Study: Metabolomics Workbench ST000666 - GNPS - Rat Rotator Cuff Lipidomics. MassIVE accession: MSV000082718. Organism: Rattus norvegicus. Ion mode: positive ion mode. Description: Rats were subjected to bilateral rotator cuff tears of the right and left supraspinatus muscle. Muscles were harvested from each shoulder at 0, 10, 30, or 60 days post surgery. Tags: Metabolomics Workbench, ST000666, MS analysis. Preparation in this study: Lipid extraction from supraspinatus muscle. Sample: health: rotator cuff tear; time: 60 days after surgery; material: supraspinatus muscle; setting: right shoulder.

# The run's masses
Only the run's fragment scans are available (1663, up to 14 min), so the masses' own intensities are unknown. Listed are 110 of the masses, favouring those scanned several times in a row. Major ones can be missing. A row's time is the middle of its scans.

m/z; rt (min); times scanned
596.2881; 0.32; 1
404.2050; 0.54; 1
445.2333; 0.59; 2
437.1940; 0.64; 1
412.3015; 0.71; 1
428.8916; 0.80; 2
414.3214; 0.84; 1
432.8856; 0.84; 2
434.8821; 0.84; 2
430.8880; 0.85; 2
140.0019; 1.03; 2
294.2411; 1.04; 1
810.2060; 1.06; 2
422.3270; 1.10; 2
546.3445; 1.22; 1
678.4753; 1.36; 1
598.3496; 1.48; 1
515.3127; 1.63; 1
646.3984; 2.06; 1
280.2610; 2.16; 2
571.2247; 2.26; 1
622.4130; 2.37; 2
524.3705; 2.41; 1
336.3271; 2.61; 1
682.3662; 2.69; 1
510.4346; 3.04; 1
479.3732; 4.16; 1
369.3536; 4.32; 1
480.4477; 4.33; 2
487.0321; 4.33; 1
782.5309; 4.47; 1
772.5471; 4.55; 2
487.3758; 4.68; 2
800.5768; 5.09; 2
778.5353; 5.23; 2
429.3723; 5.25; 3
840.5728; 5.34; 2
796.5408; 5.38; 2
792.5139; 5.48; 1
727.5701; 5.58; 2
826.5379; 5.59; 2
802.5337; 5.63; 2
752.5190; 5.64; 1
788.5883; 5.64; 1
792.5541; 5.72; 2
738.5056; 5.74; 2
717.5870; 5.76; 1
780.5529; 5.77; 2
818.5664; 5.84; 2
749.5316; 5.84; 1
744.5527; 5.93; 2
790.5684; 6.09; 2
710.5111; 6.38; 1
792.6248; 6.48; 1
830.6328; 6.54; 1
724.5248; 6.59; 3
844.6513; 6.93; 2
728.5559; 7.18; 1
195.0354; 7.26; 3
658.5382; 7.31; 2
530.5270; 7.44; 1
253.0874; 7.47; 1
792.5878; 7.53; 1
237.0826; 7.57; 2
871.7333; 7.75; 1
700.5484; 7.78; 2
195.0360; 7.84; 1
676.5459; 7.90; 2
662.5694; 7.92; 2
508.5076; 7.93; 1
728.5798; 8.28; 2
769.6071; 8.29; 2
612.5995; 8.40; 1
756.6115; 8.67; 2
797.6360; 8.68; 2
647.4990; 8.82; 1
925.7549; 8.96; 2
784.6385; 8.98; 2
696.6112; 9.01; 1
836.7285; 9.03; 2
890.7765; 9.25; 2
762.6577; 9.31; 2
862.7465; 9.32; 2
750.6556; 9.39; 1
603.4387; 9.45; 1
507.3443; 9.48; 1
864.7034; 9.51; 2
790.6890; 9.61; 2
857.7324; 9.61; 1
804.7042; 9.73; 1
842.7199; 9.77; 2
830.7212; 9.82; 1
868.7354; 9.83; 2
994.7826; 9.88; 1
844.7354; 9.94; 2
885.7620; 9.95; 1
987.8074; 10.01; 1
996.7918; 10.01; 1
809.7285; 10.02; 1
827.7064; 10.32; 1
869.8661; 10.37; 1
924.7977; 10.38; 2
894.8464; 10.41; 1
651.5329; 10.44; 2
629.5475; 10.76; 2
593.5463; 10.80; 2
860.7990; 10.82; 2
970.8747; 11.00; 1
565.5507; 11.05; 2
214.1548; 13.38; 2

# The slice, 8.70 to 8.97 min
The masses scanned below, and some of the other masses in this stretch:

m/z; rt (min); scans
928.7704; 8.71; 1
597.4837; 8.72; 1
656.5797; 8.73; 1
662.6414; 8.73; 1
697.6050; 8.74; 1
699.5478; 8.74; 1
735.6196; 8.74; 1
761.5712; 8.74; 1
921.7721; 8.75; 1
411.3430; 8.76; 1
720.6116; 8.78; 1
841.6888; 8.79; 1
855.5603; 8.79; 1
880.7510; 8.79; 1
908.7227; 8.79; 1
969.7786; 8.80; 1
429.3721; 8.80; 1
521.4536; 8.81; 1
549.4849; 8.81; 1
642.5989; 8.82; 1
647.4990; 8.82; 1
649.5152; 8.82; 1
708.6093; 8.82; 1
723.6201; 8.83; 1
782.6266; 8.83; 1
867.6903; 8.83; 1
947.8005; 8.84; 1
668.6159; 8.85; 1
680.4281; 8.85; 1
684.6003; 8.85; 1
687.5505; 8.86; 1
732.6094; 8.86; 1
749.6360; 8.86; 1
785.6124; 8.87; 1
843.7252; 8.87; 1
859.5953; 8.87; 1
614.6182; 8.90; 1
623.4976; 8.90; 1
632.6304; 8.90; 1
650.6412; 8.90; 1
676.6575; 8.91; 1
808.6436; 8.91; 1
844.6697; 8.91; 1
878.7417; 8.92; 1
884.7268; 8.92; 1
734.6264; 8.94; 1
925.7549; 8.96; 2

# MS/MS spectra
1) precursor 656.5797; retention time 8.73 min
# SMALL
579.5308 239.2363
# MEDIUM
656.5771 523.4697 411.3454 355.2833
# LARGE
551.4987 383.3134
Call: Level 3: TG 36:0 | C39H74O6 | [M+NH4]+. Only the total of carbons and double bonds is known.

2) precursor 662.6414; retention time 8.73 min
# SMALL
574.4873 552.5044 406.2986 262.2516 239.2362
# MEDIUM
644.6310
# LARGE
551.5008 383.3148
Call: Precursor loses H2O to 644.6310. Peaks explained: 644.6310 C43H82NO2+, 262.2516 C18H32N+, 239.2362 C16H31O+. The ion is C43H84NO3+.

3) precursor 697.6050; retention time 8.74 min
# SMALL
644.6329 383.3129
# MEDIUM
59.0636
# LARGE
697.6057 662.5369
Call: The ion is C41H81N2O6+. Another ion of the same compound would help confirm this. Much of the strong signal is not assigned to this ion.

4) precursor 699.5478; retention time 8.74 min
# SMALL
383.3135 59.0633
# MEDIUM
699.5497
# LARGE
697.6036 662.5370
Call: Tentative composition C42H76NaO6+. Another ion of the same compound would help confirm this. Much of the strong signal is not assigned to this ion.

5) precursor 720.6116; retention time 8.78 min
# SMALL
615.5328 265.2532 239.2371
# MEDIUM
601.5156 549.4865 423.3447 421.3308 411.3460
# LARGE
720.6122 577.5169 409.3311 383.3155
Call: Fragment formulas: 577.5169 C37H69O4+, 409.3311 C25H45O4+. The ion is C44H82NO6+. Likely class: Glycerolipids.

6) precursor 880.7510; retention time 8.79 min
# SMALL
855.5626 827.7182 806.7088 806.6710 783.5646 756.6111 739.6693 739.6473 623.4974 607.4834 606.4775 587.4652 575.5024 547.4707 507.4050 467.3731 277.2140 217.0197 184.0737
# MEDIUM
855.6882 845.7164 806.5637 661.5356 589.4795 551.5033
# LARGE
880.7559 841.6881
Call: Precursor loses H2O + NH3 to 845.7164. Tentative composition C53H102NO8+. A better scan would help confirm this. Much of the strong signal is not assigned to this ion.

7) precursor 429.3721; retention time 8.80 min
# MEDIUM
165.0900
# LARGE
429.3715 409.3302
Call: The ion is C29H49O2+. A better scan would help confirm this. Much of the strong signal is not assigned to this ion.

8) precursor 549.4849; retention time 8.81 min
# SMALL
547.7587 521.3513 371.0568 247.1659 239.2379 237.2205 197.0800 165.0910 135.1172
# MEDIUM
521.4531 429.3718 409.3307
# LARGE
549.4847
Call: Precursor loses C2H4 to 521.4531. Tentative formulas, best first: C35H65O4+ 0.75. Assuming C35H65O4+: peaks explained: 521.4531 C33H61O4+, 409.3307 C25H45O4+, 197.0800 C10H13O4+. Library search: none.

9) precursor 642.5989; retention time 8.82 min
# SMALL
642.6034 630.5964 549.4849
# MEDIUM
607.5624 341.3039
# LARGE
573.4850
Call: Precursor loses H2O + NH3 to 607.5624. The ion is C39H80NO5+. A better scan would help confirm this. Much of the strong signal is not assigned to this ion.

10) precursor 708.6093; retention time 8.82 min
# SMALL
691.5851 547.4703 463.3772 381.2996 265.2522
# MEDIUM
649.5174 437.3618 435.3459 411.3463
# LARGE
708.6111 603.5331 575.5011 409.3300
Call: Lipid: TG 40:2 (C43H78O6, [M+NH4]+). Only the total of carbons and double bonds is known.

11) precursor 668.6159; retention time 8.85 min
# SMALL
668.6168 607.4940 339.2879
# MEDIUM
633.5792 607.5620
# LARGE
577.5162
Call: Precursor loses H2O + NH3 to 633.5792. The ion is C41H82NO5+. Much of the strong signal is not assigned to this ion.

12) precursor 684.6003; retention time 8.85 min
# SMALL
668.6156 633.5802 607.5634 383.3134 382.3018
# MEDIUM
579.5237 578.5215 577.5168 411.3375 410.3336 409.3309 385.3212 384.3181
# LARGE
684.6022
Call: Tentative composition C41H80NO6+. What was isolated is the M+2 isotope of that ion.

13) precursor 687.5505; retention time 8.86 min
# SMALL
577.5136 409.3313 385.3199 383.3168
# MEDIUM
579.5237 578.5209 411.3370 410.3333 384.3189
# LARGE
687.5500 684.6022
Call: The ion is C41H76NaO6+. A better scan would help confirm this.

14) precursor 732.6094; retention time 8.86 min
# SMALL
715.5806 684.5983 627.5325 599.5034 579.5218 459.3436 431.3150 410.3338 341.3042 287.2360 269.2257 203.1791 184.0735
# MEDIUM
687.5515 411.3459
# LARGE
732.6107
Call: Assigned ions: 687.5515 C43H75O6+, 411.3459 C25H47O4+. Lipid: TG 42:4 (C45H78O6, [M+NH4]+). Only the total of carbons and double bonds is known.

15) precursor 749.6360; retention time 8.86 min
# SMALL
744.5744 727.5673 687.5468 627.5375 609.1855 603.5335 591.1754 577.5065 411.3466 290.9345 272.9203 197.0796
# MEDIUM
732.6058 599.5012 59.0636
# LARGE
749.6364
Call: Tentative composition C45H85N2O6+. Another ion of the same compound would help confirm this.

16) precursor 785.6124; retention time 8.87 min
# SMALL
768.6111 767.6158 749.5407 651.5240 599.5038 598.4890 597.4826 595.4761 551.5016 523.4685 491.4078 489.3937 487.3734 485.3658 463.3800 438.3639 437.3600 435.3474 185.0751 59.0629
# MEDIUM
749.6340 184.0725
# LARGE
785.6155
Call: Tentative composition C44H86N2O7P+.

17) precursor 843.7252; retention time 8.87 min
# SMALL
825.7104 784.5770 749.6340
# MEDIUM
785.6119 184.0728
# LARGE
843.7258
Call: [M+H]+ of SM 44:1;O2, C49H99N2O6P (rule-based lipid annotation). Sum composition; the individual chains are not resolved.

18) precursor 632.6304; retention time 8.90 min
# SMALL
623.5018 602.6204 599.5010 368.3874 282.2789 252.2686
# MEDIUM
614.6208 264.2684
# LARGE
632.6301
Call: The ion is C42H82NO2+. Likely class: Sphingolipids.

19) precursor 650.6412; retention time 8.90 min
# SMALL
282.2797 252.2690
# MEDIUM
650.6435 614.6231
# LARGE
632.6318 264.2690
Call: Fragments are those of a ceramide. Mass fits Cer 18:1;O2/24:0, C42H83NO3, as [M+H]+. Double-bond positions are not determined.

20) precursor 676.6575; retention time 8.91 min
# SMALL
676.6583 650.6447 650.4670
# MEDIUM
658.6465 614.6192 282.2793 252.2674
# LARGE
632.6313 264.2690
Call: Level 3: Cer 18:1;O2/26:1 | C44H85NO3 | [M+H]+.

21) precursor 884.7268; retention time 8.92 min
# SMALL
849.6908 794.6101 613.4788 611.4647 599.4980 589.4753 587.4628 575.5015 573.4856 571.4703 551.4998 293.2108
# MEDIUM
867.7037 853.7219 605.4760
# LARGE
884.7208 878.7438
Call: Precursor loses NH3 to 867.7037, H2O + NH3 to 849.6908. Formula: undetermined. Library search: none.

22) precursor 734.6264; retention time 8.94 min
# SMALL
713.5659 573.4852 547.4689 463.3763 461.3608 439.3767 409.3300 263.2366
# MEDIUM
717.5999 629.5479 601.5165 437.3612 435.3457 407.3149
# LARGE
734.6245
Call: Level 3: TG 42:3 | C45H80O6 | [M+NH4]+.

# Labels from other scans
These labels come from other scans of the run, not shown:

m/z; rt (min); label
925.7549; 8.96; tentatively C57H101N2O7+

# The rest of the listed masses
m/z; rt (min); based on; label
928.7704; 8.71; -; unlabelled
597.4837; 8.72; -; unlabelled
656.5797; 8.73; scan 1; TG 36:0, C39H74O6 [M+NH4]+
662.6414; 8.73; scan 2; probably C43H84NO3+
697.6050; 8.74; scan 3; probably C41H81N2O6+ (the spectrum may be mixed)
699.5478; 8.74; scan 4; tentatively C42H76NaO6+ (the spectrum may be mixed)
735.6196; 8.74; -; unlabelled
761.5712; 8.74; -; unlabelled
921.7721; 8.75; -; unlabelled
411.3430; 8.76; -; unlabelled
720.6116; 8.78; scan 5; C44H82NO6+
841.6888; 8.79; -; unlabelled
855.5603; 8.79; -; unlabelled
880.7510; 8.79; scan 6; tentatively C53H102NO8+ (the spectrum may be mixed)
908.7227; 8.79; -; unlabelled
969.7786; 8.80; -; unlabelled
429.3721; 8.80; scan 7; probably C29H49O2+ (the spectrum may be mixed)
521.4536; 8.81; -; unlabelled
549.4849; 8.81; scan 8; unlabelled
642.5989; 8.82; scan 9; probably C39H80NO5+ (the spectrum may be mixed)
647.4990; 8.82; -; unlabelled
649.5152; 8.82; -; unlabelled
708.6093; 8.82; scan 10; TG 40:2, C43H78O6 [M+NH4]+
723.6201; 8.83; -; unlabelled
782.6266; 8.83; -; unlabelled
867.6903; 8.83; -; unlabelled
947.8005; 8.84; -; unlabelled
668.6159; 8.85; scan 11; probably C41H82NO5+ (the spectrum may be mixed)
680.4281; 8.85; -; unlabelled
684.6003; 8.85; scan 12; perhaps an isotope peak of C41H80NO6+
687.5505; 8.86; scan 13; probably C41H76NaO6+
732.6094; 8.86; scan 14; TG 42:4, C45H78O6 [M+NH4]+
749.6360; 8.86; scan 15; tentatively C45H85N2O6+
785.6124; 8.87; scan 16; tentatively C44H86N2O7P+
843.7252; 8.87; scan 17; SM 44:1;O2, C49H99N2O6P [M+H]+
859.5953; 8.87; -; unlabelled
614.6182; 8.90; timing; probably [M+H-2H2O]+ of the molecule that gives 650.6412 (Cer 18:1;O2/24:0)
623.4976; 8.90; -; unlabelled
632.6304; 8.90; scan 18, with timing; probably [M+H-H2O]+ of the molecule that gives 650.6412 (Cer 18:1;O2/24:0)
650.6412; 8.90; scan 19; Cer 18:1;O2/24:0, C42H83NO3 [M+H]+
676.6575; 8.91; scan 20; Cer 18:1;O2/26:1, C44H85NO3 [M+H]+
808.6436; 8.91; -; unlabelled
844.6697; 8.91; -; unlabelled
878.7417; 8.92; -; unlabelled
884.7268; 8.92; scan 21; unlabelled
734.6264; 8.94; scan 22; TG 42:3, C45H80O6 [M+NH4]+

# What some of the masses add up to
- At 8.90 min, 3 masses probably come from one molecule, Cer 18:1;O2/24:0 (C42H83NO3): 650.6412 [M+H]+, 632.6304 [M+H-H2O]+ and 614.6182 [M+H-2H2O]+.